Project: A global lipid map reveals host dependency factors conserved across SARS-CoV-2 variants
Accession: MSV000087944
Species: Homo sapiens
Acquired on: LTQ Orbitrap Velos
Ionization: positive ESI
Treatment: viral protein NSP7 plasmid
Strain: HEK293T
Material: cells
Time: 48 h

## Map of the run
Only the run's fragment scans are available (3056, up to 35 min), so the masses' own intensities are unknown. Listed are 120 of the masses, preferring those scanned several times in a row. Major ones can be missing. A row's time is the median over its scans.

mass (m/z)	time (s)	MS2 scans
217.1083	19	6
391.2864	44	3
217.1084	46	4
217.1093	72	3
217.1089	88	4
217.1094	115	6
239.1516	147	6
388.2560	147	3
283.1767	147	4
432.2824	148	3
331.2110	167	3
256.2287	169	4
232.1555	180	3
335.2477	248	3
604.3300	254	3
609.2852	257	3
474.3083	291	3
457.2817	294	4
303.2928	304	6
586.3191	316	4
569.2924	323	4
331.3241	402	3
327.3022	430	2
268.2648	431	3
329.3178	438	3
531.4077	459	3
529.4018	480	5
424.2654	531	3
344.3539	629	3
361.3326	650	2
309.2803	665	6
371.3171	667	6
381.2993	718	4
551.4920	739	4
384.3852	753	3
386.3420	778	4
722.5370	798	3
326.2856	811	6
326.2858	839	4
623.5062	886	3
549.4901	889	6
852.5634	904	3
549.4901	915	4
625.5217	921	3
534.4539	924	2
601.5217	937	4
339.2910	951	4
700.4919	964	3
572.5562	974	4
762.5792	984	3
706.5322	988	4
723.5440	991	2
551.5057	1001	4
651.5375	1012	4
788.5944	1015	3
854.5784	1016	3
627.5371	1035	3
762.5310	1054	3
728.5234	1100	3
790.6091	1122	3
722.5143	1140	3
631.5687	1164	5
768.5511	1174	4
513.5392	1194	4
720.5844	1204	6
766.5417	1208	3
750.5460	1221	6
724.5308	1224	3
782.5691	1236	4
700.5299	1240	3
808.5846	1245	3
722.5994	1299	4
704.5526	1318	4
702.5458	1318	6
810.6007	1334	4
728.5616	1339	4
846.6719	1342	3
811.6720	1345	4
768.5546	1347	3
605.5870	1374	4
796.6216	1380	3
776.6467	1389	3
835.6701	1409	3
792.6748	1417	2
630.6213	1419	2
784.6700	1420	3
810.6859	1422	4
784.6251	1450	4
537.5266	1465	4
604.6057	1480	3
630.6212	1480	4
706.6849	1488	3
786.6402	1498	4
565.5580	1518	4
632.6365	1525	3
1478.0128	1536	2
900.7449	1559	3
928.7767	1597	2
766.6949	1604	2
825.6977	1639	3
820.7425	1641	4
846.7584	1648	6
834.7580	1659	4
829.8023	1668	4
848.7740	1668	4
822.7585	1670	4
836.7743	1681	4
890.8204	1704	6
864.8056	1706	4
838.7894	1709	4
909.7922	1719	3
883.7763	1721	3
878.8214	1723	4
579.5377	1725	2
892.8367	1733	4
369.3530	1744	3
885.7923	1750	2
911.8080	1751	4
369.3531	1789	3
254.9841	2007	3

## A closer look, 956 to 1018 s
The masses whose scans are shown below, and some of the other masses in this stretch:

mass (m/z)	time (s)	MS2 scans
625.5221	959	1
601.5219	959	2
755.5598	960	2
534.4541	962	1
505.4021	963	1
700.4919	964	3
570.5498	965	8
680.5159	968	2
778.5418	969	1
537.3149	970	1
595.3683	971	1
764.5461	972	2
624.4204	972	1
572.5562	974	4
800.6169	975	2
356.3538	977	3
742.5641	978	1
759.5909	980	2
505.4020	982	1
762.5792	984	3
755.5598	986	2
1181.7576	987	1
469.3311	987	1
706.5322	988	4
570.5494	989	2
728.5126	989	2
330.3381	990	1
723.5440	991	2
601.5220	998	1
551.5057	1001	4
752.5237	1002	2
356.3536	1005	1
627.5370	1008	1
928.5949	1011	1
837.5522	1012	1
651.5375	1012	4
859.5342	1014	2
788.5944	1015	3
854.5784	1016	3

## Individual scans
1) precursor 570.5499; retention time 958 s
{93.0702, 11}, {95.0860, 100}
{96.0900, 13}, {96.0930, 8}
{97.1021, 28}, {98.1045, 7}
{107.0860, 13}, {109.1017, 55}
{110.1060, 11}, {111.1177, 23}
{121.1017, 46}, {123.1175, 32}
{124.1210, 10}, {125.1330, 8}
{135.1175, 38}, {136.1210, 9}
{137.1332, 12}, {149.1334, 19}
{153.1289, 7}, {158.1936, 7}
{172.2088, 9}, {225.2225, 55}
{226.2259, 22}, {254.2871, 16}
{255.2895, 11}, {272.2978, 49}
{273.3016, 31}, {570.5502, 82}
By mass alone: 149.1334 C11H17+, 137.1332 C10H17+, 135.1175 C10H15+, 125.1330 C9H17+, 123.1175 C9H15+, 121.1017 C9H13+, 111.1177 C8H15+, 109.1017 C8H13+, 107.0860 C8H11+, 97.1021 C7H13+, 95.0860 C7H11+, 93.0702 C7H9+.

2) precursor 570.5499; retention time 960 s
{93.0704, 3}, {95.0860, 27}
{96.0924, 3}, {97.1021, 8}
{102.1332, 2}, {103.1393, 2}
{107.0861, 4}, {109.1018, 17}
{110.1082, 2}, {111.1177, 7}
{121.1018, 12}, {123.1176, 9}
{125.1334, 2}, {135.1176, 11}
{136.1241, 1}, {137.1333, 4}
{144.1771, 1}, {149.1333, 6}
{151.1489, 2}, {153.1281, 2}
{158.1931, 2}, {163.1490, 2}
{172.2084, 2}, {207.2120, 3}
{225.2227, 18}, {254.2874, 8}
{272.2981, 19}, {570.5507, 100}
By mass alone: 163.1490 C12H19+, 153.1281 C10H17O+, 151.1489 C11H19+, 149.1333 C11H17+, 137.1333 C10H17+, 135.1176 C10H15+, 125.1334 C9H17+, 123.1176 C9H15+, 121.1018 C9H13+, 111.1177 C8H15+, 109.1018 C8H13+, 107.0861 C8H11+, 97.1021 C7H13+, 95.0860 C7H11+, 93.0704 C7H9+.

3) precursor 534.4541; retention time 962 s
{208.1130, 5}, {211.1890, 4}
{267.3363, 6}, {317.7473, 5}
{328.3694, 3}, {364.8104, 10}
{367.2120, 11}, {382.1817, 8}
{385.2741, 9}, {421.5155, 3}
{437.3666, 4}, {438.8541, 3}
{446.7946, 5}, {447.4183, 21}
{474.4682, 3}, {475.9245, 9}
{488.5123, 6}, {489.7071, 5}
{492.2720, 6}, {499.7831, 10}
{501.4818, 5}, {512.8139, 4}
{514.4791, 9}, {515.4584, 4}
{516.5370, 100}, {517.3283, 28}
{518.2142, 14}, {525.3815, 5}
Best ion formula, uncertain: C33H60NO4+. A better scan would help confirm this. Much of the strong signal is not assigned to this ion.

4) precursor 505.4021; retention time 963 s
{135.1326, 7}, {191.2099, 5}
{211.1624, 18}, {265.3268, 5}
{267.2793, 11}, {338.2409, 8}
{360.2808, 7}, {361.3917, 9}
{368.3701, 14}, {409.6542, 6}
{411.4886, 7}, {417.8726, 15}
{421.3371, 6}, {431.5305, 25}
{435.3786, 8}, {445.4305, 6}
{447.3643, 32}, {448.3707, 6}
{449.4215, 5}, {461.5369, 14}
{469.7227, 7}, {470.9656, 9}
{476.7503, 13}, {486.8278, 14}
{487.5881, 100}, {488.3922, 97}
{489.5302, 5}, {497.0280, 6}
Best ion formula, uncertain: C30H53N2O4+. A better scan would help confirm this. Much of the strong signal is not assigned to this ion.

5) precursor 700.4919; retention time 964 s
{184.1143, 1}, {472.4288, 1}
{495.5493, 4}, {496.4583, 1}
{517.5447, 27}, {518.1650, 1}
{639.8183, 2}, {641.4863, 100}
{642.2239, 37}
Best ion formula, uncertain: C36H72NNaO8P+.

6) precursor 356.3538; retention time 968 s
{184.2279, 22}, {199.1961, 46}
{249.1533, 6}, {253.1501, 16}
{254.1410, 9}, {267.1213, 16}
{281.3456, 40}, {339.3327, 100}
Best ion formula, uncertain: C22H46NO2+.

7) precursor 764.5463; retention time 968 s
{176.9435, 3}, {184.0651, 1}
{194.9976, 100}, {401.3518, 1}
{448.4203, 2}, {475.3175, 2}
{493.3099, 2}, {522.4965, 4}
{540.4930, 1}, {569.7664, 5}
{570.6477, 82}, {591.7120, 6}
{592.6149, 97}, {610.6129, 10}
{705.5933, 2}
Best ion formula, uncertain: C40H79NO10P+. A better scan would help confirm this. Much of the strong signal is not assigned to this ion.

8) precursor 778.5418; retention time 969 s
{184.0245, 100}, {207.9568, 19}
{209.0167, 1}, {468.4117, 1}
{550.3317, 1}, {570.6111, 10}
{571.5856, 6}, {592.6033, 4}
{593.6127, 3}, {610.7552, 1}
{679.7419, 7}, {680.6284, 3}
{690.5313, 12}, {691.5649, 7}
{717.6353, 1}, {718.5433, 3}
Probably PC 36:6, C44H76NO8P, as [M+H]+.
Assigned peaks:
184.0245 C7H6NO5+
571.5856 C40H75O+

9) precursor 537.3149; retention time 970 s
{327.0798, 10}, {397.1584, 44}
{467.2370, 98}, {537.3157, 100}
Best ion formula, uncertain: C33H46O4P+. Class: Organic phosphoric acids and derivatives.
Ranked candidates for C33H45O4P [M+H]+:
tris[4-(2-methylbutan-2-yl)phenyl] phosphate, CCC(C)(C)c1ccc(OP(=O)(Oc2ccc(C(C)(C)CC)cc2)Oc2ccc(C(C)(C)CC)cc2)cc1 (36%)
tris[2-(2-methylbutan-2-yl)phenyl] phosphate, CCC(C)(C)c1ccccc1OP(=O)(Oc1ccccc1C(C)(C)CC)Oc1ccccc1C(C)(C)CC (10%)
tris(2-pentylphenyl) phosphate, CCCCCc1ccccc1OP(=O)(Oc1ccccc1CCCCC)Oc1ccccc1CCCCC (4%)
tris(4-pentylphenyl) phosphate, CCCCCc1ccc(OP(=O)(Oc2ccc(CCCCC)cc2)Oc2ccc(CCCCC)cc2)cc1 (4%)
something else (46%)
Assigned peaks:
327.0798 C18H16O4P+
397.1584 C23H26O4P+
467.2370 C28H36O4P+ (C5H10 lost)
537.3157 C33H46O4P+ (precursor)

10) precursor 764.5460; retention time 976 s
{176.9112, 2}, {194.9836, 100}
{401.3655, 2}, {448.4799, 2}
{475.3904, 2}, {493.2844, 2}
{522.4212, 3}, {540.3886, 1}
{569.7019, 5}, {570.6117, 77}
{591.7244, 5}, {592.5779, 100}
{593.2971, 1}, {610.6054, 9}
Best ion formula, uncertain: C40H79NO10P+. A better scan would help confirm this.

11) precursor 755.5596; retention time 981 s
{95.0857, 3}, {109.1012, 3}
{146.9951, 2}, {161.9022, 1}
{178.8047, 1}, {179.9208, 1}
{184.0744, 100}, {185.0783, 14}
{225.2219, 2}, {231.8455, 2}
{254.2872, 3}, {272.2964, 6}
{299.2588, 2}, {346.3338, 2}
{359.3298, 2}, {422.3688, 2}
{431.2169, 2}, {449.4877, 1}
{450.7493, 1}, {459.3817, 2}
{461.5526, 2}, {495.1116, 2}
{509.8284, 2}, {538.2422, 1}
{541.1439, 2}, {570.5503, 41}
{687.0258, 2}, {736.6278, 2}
Formula candidates: C45H75N2O7+ 0.20.

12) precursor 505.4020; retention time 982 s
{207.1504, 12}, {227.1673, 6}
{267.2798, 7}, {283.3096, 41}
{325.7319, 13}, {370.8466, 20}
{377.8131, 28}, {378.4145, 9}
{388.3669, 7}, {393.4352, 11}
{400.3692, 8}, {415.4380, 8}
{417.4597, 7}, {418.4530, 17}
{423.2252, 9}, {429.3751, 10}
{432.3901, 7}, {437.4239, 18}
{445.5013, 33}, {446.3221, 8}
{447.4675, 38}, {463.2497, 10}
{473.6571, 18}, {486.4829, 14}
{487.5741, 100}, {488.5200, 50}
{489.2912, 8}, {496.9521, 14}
Best ion formula, uncertain: C30H53N2O4+. A better scan would help confirm this. Much of the strong signal is not assigned to this ion.

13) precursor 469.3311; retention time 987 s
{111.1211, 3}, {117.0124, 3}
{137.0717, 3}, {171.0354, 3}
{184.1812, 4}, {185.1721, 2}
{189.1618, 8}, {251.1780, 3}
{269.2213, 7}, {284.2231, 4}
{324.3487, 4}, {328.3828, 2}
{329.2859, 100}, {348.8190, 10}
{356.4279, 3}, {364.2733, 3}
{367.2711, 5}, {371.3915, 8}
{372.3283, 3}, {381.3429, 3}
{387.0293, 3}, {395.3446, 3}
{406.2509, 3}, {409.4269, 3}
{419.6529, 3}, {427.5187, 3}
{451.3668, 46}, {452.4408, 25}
Best ion formula, uncertain: C28H46NaO4+. A better scan would help confirm this.
Assigned peaks:
329.2859 C23H37O+

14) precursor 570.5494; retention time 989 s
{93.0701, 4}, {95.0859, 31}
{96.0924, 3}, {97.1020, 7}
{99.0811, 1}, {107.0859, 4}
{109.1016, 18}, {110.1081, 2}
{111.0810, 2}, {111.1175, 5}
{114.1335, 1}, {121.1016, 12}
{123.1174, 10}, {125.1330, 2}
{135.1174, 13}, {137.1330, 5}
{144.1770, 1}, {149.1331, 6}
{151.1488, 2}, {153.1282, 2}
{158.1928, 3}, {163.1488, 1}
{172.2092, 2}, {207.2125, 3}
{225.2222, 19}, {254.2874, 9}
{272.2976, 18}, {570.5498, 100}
Best ion formula, uncertain: C35H72NO4+. A better scan would help confirm this.
Assigned peaks:
93.0701 C7H9+
95.0859 C7H11+
97.1020 C7H13+
99.0811 C6H11O+
107.0859 C8H11+
109.1016 C8H13+
111.0810 C7H11O+
111.1175 C8H15+
121.1016 C9H13+
123.1174 C9H15+
125.1330 C9H17+
135.1174 C10H15+
137.1330 C10H17+
149.1331 C11H17+
151.1488 C11H19+
153.1282 C10H17O+
163.1488 C12H19+
207.2125 C15H27+
225.2222 C15H29O+
570.5498 C35H72NO4+ (precursor)

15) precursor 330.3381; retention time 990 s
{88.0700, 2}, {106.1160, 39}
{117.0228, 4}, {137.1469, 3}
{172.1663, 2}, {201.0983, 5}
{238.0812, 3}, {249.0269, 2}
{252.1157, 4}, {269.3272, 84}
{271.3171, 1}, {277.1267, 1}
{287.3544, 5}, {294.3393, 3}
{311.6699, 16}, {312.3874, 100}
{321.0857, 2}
Best ion formula, uncertain: C20H44NO2+. Much of the strong signal is not assigned to this ion.

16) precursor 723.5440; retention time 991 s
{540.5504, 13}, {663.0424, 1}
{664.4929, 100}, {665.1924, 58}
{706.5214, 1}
Lipid SM 34:2;O2 (C39H77N2O6P, [M+Na]+); chains and positions are not fixed. A better scan would help confirm this.
Assigned peaks:
540.5504 C36H71NNa+

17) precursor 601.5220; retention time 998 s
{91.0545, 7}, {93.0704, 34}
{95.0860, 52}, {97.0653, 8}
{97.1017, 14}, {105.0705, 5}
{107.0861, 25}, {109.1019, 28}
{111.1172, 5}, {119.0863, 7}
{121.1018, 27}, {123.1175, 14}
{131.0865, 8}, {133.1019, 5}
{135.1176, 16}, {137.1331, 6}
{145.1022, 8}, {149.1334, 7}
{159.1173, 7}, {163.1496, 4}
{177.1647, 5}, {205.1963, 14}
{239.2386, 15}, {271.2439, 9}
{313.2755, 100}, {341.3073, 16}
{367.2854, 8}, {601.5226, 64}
Best ion formula, uncertain: C39H69O4+.
Assigned peaks:
91.0545 C7H7+
93.0704 C7H9+
95.0860 C7H11+
97.0653 C6H9O+
97.1017 C7H13+
105.0705 C8H9+
107.0861 C8H11+
109.1019 C8H13+
111.1172 C8H15+
119.0863 C9H11+
121.1018 C9H13+
123.1175 C9H15+
131.0865 C10H11+
133.1019 C10H13+
135.1176 C10H15+
137.1331 C10H17+
145.1022 C11H13+
149.1334 C11H17+
159.1173 C12H15+
163.1496 C12H19+
177.1647 C13H21+
205.1963 C15H25+
239.2386 C16H31O+
271.2439 C20H31+
313.2755 C19H37O3+
341.3073 C21H41O3+
367.2854 C22H39O4+
601.5226 C39H69O4+ (precursor)

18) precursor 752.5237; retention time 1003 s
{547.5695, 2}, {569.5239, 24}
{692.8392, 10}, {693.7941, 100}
Best ion formula, uncertain: C40H76NNaO8P+. Much of the strong signal is not assigned to this ion.

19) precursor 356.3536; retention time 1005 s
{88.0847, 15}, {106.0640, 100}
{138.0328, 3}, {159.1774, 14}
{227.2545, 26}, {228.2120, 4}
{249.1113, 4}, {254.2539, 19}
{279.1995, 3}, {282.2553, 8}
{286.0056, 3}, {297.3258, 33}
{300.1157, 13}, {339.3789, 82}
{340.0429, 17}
Best ion formula, uncertain: C22H46NO2+.

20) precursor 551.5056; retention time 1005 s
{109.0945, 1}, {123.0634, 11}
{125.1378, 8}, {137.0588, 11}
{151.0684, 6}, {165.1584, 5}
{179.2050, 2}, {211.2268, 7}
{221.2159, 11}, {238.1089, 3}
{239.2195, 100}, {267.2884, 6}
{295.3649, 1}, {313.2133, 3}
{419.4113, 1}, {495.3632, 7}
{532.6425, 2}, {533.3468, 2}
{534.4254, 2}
Ion formula C35H67O4+; adduct and structure open. A better scan would help confirm this. Much of the strong signal is not assigned to this ion.

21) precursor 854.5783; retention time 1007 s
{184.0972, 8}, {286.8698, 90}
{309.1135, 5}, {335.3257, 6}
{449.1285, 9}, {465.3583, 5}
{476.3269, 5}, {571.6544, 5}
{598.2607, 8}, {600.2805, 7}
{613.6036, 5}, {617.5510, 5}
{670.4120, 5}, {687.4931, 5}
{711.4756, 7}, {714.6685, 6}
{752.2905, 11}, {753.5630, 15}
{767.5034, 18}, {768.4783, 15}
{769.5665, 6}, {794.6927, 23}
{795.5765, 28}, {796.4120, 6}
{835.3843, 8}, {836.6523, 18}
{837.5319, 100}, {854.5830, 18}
Best ion formula, uncertain: C43H85NO13P+. A better scan would help confirm this.

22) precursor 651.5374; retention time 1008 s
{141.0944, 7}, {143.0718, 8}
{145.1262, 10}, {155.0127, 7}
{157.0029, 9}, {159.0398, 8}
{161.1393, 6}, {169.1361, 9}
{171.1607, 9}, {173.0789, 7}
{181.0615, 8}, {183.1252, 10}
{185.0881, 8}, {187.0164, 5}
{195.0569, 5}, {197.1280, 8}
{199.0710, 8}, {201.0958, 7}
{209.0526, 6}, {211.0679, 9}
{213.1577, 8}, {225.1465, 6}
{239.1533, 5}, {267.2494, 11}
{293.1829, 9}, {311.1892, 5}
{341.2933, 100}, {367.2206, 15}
Best ion formula, uncertain: C43H71O4+. A better scan would help confirm this. Much of the strong signal is not assigned to this ion.

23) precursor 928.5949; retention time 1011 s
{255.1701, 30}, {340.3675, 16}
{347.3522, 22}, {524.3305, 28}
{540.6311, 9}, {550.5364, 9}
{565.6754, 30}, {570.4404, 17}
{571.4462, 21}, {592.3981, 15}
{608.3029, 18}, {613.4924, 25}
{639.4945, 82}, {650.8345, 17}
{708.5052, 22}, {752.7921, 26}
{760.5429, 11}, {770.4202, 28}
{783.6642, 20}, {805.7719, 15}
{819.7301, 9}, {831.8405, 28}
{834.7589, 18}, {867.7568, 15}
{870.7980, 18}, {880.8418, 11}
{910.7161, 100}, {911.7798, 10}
Best ion formula, uncertain: C49H87NO13P+. A better scan would help confirm this.

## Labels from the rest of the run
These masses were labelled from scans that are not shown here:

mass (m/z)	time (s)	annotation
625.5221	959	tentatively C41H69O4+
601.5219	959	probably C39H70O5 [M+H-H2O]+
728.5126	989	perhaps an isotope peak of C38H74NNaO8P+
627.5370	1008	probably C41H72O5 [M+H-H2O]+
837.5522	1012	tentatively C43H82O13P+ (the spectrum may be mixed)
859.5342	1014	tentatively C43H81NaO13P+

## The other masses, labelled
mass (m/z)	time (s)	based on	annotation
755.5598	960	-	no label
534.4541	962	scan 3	tentatively C33H60NO4+ (the spectrum may be mixed)
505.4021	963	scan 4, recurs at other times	tentatively C30H53N2O4+ (the spectrum may be mixed) (perhaps background, or a peak's tail)
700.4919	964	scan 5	tentatively C36H72NNaO8P+
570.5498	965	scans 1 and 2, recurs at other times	no label (perhaps background, or a peak's tail)
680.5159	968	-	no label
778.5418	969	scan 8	likely PC 36:6, C44H76NO8P [M+H]+
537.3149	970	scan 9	tentatively C33H46O4P+
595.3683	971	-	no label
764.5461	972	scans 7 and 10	tentatively C40H79NO10P+ (the spectrum may be mixed)
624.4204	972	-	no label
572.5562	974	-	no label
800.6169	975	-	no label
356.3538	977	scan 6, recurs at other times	tentatively C22H46NO2+ (perhaps background, or a peak's tail)
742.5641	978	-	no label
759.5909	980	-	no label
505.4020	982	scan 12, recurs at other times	tentatively C30H53N2O4+ (the spectrum may be mixed) (perhaps background, or a peak's tail)
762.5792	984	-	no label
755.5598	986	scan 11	no label
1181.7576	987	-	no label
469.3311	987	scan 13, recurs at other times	tentatively C28H46NaO4+ (perhaps background, or a peak's tail)
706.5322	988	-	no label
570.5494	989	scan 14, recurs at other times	tentatively C35H72NO4+ (perhaps background, or a peak's tail)
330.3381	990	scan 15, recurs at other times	tentatively C20H44NO2+ (the spectrum may be mixed) (perhaps background, or a peak's tail)
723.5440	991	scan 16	likely SM 34:2;O2, C39H77N2O6P [M+Na]+
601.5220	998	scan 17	tentatively C39H69O4+
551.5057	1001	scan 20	probably C35H67O4+ (the spectrum may be mixed)
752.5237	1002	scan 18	tentatively C40H76NNaO8P+ (the spectrum may be mixed)
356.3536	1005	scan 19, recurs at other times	tentatively C22H46NO2+ (perhaps background, or a peak's tail)
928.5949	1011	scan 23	tentatively C49H87NO13P+
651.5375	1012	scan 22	tentatively C43H71O4+ (the spectrum may be mixed)
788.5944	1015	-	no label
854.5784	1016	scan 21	tentatively C43H85NO13P+